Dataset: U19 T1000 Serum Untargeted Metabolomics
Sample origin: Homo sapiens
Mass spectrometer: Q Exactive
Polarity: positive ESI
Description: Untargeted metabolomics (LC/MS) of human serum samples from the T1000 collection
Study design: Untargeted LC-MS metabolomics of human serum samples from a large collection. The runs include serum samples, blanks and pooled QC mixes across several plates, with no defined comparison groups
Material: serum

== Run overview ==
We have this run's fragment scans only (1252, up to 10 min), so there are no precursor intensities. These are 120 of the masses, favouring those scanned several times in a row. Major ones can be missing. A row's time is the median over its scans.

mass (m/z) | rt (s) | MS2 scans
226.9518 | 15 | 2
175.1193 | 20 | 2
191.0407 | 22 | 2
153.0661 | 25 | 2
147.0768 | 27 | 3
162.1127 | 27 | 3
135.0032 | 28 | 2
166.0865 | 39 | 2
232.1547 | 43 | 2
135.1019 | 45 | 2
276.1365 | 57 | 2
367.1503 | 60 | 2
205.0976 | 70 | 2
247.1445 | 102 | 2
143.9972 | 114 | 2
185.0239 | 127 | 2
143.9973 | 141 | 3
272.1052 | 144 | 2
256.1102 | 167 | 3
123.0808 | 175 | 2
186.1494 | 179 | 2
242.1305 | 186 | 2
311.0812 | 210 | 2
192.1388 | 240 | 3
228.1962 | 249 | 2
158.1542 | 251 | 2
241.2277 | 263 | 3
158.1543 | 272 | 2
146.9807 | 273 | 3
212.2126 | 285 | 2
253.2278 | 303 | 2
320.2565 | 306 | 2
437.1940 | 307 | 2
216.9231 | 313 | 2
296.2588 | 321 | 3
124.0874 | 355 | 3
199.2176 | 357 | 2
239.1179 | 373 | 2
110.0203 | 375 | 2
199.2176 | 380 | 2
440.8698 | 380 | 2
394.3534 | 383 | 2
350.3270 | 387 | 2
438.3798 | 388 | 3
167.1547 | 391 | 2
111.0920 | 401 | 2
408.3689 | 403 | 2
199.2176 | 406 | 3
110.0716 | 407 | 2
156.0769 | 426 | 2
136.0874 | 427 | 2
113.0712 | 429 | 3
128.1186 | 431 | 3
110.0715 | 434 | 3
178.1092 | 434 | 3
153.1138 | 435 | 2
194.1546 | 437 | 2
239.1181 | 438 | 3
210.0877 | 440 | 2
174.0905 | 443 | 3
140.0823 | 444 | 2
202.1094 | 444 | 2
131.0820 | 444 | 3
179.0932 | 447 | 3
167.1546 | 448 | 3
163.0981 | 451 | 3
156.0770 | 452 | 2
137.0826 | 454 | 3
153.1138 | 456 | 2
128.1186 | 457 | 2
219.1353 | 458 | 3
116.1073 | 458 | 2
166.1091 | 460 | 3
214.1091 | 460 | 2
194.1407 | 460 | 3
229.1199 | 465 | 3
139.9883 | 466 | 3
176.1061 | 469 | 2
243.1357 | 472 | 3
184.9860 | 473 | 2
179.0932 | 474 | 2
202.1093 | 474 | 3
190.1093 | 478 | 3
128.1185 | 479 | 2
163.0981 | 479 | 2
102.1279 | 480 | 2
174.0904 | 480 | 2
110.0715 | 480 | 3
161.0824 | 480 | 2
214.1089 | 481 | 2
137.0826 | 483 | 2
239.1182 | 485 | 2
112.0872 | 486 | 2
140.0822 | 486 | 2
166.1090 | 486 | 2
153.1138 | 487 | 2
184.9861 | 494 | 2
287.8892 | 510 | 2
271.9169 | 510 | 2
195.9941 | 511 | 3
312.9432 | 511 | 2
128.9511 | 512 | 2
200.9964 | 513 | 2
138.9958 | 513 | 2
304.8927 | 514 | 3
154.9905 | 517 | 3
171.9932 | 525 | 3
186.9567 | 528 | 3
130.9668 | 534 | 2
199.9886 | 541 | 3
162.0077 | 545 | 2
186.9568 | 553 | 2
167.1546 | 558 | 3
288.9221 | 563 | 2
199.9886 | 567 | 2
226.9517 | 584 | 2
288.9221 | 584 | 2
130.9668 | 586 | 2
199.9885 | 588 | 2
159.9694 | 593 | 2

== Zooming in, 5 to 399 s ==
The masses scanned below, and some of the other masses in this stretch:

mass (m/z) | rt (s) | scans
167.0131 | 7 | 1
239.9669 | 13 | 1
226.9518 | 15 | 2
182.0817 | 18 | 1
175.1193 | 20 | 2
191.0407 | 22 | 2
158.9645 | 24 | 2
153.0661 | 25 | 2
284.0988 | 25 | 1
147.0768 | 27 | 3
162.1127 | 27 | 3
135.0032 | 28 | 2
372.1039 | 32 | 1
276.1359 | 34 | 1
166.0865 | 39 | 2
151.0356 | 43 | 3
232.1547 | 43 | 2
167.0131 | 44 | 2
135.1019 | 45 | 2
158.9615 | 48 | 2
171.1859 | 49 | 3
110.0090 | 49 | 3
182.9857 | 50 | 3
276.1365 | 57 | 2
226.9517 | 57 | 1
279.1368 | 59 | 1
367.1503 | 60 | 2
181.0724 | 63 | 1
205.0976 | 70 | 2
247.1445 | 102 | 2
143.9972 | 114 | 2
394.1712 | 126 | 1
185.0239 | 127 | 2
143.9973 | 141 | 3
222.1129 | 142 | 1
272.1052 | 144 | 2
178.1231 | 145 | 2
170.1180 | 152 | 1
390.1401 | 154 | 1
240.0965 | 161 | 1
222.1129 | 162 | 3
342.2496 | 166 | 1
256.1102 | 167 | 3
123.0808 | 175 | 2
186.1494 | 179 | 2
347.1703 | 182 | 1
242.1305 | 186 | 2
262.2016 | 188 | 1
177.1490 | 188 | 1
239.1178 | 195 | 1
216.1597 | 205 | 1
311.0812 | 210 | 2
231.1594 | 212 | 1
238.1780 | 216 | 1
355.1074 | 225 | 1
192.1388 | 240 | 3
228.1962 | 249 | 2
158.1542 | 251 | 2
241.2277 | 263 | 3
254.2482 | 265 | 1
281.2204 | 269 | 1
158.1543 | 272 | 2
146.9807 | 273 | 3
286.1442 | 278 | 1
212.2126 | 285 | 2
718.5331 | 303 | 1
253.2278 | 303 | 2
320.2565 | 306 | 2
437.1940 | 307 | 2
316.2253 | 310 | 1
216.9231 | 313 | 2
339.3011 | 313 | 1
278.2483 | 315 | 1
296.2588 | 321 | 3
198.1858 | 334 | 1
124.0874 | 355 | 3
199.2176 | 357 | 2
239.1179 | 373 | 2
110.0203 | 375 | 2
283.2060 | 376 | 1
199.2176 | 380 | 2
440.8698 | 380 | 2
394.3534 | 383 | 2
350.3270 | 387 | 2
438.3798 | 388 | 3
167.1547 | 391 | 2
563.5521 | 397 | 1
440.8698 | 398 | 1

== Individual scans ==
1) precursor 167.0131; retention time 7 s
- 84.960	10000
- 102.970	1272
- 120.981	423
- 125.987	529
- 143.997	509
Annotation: Reads as inorganic or metal-containing ion.

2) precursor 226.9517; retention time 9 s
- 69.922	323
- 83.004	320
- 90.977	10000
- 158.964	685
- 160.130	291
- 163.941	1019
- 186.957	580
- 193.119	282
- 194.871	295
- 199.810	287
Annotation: Reads as salt cluster ion.

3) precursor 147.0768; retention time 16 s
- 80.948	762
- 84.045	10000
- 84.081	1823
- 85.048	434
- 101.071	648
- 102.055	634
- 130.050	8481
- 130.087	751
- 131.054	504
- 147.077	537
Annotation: [M+H]+, C5H10N2O3, N=C(O)CCC(N)C(=O)O, Glutamine [level 2].
Peak formulas, by exact mass:
  147.077 = C5H11N2O3+ (precursor)
  130.050 = C5H8NO3+
  102.055 = C4H8NO2+
  101.071 = C4H9N2O+
  84.045 = C4H6NO+

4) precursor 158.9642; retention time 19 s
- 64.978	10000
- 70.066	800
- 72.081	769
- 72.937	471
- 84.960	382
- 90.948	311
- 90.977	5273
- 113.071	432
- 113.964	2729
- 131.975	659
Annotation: Reads as salt cluster ion. This scan alone may not settle the call.

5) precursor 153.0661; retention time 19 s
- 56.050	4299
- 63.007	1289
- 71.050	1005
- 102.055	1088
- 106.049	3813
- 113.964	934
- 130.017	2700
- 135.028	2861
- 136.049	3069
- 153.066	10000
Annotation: Likely formula C7H8N2O2 ([M+H]+, ion C7H9N2O2+).

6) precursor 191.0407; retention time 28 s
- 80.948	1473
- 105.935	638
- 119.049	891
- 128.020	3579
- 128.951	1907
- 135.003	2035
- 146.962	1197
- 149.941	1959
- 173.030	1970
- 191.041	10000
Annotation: This mass peaks at the same time as that of scan 3, and together they fit one molecule, C5H10N2O3, as [M+H]+ there and [M+2Na-H]+ here. Going by this scan only: Losses from the precursor: H2O to 173.030.

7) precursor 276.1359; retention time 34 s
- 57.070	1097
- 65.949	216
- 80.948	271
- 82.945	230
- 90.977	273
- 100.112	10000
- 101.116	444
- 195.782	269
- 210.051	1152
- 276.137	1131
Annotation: Formula candidates: C12H23NO4P+, score 0.31. Low-mass fragments fit 100.112 C6H14N+, 57.070 C4H9+.

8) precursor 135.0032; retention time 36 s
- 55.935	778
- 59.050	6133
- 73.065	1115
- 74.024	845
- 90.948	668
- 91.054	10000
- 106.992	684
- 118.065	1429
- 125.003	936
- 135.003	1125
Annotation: Unassigned.

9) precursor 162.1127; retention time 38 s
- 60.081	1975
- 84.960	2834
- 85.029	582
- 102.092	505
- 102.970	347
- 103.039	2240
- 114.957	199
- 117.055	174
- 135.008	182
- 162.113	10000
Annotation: Composition C7H16NO3+; not identified further. Likely class: Organonitrogen compounds.
Peak formulas, by exact mass:
  162.113 = C7H16NO3+ (precursor)
  117.055 = C5H9O3+
  103.039 = C4H7O3+
  102.092 = C5H12NO+
  85.029 = C4H5O2+
  60.081 = C3H10N+

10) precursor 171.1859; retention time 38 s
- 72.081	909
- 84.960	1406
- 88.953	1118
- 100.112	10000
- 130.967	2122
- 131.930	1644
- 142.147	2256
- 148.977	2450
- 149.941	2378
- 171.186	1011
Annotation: Likely formula C10H22N2 ([M+H]+, ion C10H23N2+).
Peak formulas, by exact mass:
  171.186 = C10H23N2+ (precursor)
  100.112 = C6H14N+
  72.081 = C4H10N+

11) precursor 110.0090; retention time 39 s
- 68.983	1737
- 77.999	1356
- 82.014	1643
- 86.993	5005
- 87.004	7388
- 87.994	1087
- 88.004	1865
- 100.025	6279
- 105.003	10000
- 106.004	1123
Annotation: Reads as magnesium adduct ion (MgC3H4NO2+).

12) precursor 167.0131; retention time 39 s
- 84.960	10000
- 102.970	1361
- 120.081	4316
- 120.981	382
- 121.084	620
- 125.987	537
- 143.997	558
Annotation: Reads as calcium adduct ion (CaC5H7N2O2+).

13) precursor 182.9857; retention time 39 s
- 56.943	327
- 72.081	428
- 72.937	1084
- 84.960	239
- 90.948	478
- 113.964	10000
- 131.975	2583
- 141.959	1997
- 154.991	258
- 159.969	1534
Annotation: Reads as inorganic or metal-containing ion.

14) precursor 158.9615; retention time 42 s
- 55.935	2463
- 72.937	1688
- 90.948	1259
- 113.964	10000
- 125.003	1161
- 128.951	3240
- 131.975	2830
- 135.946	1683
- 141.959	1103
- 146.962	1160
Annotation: Reads as salt cluster ion.

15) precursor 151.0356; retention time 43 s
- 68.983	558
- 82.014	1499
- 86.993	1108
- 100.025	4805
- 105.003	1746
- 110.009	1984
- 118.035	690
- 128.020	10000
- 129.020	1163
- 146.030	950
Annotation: Reads as magnesium adduct ion (MgC5H7N2O2+).

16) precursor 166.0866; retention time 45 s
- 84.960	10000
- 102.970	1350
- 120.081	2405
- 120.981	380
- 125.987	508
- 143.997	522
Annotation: Composition C9H12NO2+; not identified further. Much of the strong signal is not assigned to this ion.

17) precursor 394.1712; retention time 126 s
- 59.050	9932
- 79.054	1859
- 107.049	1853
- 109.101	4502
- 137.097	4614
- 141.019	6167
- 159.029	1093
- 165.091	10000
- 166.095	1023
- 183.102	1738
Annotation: Likely formula C16H24O10 ([M+NH4]+, ion C16H28NO10+).
Peak formulas, by exact mass:
  183.102 = C10H15O3+
  165.091 = C10H13O2+
  159.029 = C6H7O5+
  141.019 = C6H5O4+
  137.097 = C9H13O+
  109.101 = C8H13+
  107.049 = C7H7O+
  79.054 = C6H7+
  59.050 = C3H7O+

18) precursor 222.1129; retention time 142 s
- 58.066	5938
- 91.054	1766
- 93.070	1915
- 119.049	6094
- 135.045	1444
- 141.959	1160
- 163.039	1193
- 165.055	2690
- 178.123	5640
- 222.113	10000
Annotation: Composition C12H16NO3+; not identified further.
Peak formulas, by exact mass:
  222.113 = C12H16NO3+ (precursor)
  178.123 = C11H16NO+
  165.055 = C9H9O3+
  163.039 = C9H7O3+
  135.045 = C8H7O2+
  119.049 = C8H7O+
  93.070 = C7H9+
  91.054 = C7H7+
  58.066 = C3H8N+

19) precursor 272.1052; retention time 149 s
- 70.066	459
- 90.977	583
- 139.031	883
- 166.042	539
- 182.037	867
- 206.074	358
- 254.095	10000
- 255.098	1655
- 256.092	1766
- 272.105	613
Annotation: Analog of hydroxybupropion (CC(NC(C)(C)CO)C(=O)c1cccc(Cl)c1); mass difference +15.9949, +O. That gives C13H18ClNO3 ([M+H]+). The scaffold is a hypothesis.
Peak formulas, by exact mass:
  272.105 = C13H19ClNO3+ (precursor)
  254.095 = C13H17ClNO2+
  182.037 = C9H9ClNO+
  166.042 = C9H9ClN+
  139.031 = C8H8Cl+

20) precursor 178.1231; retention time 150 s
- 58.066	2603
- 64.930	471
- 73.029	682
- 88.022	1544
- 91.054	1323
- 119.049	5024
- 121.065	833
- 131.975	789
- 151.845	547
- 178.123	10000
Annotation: Composition C11H16NO+; not identified further.
Ranked candidates for C11H16NO [M]+:
  (2-formylphenyl)methyl-trimethylazanium, C[N+](C)(C)Cc1ccccc1C=O 19%
  [(E)-2-(4-hydroxyphenyl)ethenyl]-trimethylazanium, C[N+](C)(C)C=Cc1ccc(O)cc1 9%
  (3-formylphenyl)methyl-trimethylazanium, C[N+](C)(C)Cc1cccc(C=O)c1 5%
  trimethyl(phenacyl)azanium, C[N+](C)(C)CC(=O)c1ccccc1 4%
  none of these 63%
Peak formulas, by exact mass:
  178.123 = C11H16NO+ (precursor)
  121.065 = C8H9O+
  119.049 = C8H7O+
  91.054 = C7H7+
  58.066 = C3H8N+

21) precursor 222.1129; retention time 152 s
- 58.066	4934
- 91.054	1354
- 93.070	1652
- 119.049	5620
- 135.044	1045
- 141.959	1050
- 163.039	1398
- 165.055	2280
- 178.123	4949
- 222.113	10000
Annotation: Composition C12H16NO3+; not identified further.
Peak formulas, by exact mass:
  222.113 = C12H16NO3+ (precursor)
  178.123 = C11H16NO+
  165.055 = C9H9O3+
  163.039 = C9H7O3+
  135.044 = C8H7O2+
  119.049 = C8H7O+
  93.070 = C7H9+
  91.054 = C7H7+
  58.066 = C3H8N+

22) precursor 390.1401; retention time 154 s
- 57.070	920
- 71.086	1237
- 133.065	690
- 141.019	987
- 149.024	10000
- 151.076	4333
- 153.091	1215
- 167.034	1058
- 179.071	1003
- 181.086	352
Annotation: Likely formula C16H20O10 ([M+NH4]+, ion C16H24NO10+). Likely class: Organooxygen compounds.
Peak formulas, by exact mass:
  179.071 = C10H11O3+
  167.034 = C8H7O4+
  153.091 = C9H13O2+
  151.076 = C9H11O2+
  149.024 = C8H5O3+
  141.019 = C6H5O4+
  133.065 = C9H9O+
  71.086 = C5H11+
  57.070 = C4H9+

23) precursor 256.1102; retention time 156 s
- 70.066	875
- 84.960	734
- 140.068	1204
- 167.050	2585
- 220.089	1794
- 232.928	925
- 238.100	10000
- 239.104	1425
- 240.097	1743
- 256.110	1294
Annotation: Likely formula C13H18ClNO2 ([M+H]+, ion C13H19ClNO2+).
Ranked candidates for C13H18ClNO2 [M+H]+:
  Radafaxine, CC1NC(C)(C)COC1(O)c1cccc(Cl)c1 17%
  hydroxybupropion, CC(NC(C)(C)CO)C(=O)c1cccc(Cl)c1 4%
  none of these 79%
Peak formulas, by exact mass:
  256.110 = C13H19ClNO2+ (precursor)
  238.100 = C13H17ClNO+
  220.089 = C13H15ClN+
  167.050 = C9H10ClN+•
  70.066 = C4H8N+

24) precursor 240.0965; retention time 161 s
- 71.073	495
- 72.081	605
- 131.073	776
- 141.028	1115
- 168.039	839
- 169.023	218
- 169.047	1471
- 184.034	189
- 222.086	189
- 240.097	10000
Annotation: Composition C13H17ClNO+; not identified further. The selected precursor is its M+2 isotope peak.

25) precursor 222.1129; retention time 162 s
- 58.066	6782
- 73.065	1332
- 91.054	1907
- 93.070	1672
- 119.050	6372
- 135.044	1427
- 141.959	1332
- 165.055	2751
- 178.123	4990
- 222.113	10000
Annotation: Composition C12H16NO3+; not identified further.
Peak formulas, by exact mass:
  222.113 = C12H16NO3+ (precursor)
  178.123 = C11H16NO+
  165.055 = C9H9O3+
  135.044 = C8H7O2+
  119.050 = C8H7O+
  93.070 = C7H9+
  91.054 = C7H7+
  73.065 = C4H9O+
  58.066 = C3H8N+

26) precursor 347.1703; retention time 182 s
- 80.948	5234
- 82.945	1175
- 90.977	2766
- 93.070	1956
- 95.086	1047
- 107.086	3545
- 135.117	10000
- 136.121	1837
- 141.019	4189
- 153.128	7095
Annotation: Composition C16H27O8+; not identified further.
Peak formulas, by exact mass:
  153.128 = C10H17O+
  141.019 = C6H5O4+
  135.117 = C10H15+
  107.086 = C8H11+
  95.086 = C7H11+
  93.070 = C7H9+

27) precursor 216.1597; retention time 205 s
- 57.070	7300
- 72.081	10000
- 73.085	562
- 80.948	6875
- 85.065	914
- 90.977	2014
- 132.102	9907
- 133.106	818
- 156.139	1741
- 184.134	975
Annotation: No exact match. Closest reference: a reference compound, CCCCC(=O)NC(CCC)C(=O)O ([M+H]+ 202.1438), shifted by +14.0157 (+CH2). So [M+H]+ of C11H21NO3. The link is tentative.
Peak formulas, by exact mass:
  184.134 = C10H18NO2+
  156.139 = C9H18NO+
  132.102 = C6H14NO2+
  85.065 = C5H9O+
  72.081 = C4H10N+
  57.070 = C4H9+

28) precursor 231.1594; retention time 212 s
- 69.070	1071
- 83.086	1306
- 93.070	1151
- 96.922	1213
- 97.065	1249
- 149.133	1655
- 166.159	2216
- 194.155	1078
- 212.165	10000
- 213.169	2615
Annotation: Likely formula C12H22O4 ([M+H]+, ion C12H23O4+). Much of the strong signal is not assigned to this ion.

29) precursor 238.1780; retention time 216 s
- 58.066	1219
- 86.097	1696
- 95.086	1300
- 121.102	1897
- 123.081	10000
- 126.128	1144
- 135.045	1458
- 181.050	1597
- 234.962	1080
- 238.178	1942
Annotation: Composition C12H25NNaO2+; not identified further. Another ion of the same compound would help confirm this.
Peak formulas, by exact mass:
  238.178 = C12H25NNaO2+ (precursor)
  126.128 = C8H16N+
  123.081 = C8H11O+
  121.102 = C9H13+
  95.086 = C7H11+
  86.097 = C5H12N+
  58.066 = C3H8N+

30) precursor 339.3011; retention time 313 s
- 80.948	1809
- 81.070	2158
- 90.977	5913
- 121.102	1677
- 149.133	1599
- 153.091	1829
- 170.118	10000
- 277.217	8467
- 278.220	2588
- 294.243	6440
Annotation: Formula candidates: C20H39N2O2+, score 0.14. Losses from the precursor: C2H7N to 294.243. Low-mass fragments fit 170.118 C9H16NO2+, 153.091 C9H13O2+, 149.133 C11H17+, 121.102 C9H13+, 81.070 C6H9+.

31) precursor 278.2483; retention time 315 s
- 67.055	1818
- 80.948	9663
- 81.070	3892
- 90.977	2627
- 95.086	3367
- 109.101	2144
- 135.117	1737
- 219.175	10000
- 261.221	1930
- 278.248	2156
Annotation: Composition C18H32NO+; not identified further. Another ion of the same compound would help confirm this.
Peak formulas, by exact mass:
  278.248 = C18H32NO+ (precursor)
  261.221 = C18H29O+
  219.175 = C15H23O+
  135.117 = C10H15+
  109.101 = C8H13+
  95.086 = C7H11+
  81.070 = C6H9+
  67.055 = C5H7+

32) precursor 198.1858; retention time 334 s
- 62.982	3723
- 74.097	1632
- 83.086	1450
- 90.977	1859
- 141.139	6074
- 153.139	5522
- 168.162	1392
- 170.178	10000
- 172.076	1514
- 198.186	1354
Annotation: Ion formula probably C12H24NO+. This spectrum alone may not be enough to confirm it. Much of the strong signal is not assigned to this ion.

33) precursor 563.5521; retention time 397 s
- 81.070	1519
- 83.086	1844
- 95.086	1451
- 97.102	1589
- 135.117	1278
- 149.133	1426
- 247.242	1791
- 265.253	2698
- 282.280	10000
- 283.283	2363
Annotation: Composition C36H71N2O2+; not identified further.
Peak formulas, by exact mass:
  282.280 = C18H36NO+
  265.253 = C18H33O+
  247.242 = C18H31+
  149.133 = C11H17+
  135.117 = C10H15+
  97.102 = C7H13+
  95.086 = C7H11+
  83.086 = C6H11+
  81.070 = C6H9+

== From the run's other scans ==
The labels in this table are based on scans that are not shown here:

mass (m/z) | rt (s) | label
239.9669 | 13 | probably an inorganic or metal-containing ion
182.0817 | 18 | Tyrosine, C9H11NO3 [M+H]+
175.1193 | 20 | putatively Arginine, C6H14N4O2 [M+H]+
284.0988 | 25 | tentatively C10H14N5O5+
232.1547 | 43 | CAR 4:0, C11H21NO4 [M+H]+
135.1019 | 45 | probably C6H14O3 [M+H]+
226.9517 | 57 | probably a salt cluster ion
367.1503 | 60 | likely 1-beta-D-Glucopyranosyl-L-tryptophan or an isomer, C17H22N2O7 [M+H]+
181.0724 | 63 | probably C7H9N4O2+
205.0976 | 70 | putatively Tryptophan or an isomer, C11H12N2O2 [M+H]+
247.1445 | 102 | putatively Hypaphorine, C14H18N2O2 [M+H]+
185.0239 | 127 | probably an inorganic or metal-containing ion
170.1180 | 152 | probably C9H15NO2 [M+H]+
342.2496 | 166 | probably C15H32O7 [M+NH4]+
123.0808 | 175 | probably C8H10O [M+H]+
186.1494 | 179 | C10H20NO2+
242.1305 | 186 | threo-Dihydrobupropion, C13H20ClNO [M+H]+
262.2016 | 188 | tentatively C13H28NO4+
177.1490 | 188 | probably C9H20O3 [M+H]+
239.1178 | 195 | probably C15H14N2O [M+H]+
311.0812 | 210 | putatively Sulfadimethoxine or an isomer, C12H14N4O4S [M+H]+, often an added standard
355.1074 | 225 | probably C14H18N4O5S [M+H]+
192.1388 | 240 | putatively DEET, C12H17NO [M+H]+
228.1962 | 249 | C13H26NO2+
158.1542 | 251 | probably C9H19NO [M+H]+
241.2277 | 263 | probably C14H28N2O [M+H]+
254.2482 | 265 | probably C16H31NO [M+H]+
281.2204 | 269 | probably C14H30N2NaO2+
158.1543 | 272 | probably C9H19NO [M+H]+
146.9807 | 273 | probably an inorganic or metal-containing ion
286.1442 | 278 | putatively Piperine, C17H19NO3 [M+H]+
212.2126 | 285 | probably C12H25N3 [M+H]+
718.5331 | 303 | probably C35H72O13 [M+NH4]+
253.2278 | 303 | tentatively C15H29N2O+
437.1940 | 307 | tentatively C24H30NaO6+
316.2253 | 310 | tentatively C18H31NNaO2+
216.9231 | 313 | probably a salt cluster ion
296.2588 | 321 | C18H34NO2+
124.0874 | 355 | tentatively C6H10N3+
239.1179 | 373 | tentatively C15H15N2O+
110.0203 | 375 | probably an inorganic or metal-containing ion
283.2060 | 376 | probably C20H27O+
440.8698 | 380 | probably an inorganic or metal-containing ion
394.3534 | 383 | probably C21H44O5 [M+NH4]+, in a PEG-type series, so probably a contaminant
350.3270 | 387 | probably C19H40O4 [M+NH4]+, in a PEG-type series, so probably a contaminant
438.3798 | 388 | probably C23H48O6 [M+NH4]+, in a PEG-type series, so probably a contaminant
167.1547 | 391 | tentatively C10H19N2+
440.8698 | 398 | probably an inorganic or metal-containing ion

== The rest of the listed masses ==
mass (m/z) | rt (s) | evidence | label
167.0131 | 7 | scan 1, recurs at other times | probably an inorganic or metal-containing ion (perhaps background, or a peak's tail)
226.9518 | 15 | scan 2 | probably a salt cluster ion
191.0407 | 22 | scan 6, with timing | probably [M+2Na-H]+ of the molecule that gives 147.0768 (putatively Glutamine)
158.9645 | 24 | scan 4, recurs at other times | probably a salt cluster ion (perhaps background, or a peak's tail)
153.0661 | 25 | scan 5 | probably C7H8N2O2 [M+H]+
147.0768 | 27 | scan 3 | putatively Glutamine, C5H10N2O3 [M+H]+
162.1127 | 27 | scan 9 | C7H16NO3+
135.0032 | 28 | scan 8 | no label
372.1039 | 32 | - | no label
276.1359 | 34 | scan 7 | no label
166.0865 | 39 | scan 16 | probably C9H12NO2+ (the spectrum may be mixed)
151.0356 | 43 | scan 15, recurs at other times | probably a magnesium adduct ion (perhaps background, or a peak's tail)
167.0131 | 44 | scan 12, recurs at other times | probably a calcium adduct ion (perhaps background, or a peak's tail)
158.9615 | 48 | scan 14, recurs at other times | probably a salt cluster ion (perhaps background, or a peak's tail)
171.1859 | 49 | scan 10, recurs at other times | probably C10H22N2 [M+H]+ (perhaps background, or a peak's tail)
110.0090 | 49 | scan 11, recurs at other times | probably a magnesium adduct ion (perhaps background, or a peak's tail)
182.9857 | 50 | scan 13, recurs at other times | probably an inorganic or metal-containing ion (perhaps background, or a peak's tail)
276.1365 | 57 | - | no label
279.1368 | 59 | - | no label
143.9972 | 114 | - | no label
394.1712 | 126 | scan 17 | probably C16H24O10 [M+NH4]+
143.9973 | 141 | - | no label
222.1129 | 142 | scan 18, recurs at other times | C12H16NO3+ (perhaps background, or a peak's tail)
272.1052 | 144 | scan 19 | probably C13H18ClNO3 [M+H]+
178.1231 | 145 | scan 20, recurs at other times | C11H16NO+ (perhaps background, or a peak's tail)
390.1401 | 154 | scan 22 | probably C16H20O10 [M+NH4]+
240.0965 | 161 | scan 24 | perhaps an isotope peak of C13H17ClNO+
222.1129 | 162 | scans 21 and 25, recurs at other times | C12H16NO3+ (perhaps background, or a peak's tail)
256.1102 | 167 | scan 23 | probably C13H18ClNO2 [M+H]+
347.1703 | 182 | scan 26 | C16H27O8+
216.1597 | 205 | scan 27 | probably C11H21NO3 [M+H]+
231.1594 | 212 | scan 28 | probably C12H22O4 [M+H]+ (the spectrum may be mixed)
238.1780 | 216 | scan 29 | probably C12H25NNaO2+
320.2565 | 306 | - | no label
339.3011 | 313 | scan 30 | no label
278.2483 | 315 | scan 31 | probably C18H32NO+
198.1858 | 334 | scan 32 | tentatively C12H24NO+ (the spectrum may be mixed)
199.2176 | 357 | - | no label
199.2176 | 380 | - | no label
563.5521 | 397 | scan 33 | C36H71N2O2+

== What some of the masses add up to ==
- At 27 s, 2 masses probably come from one molecule, putatively Glutamine (C5H10N2O3): 147.0768 [M+H]+ and 191.0407 [M+2Na-H]+.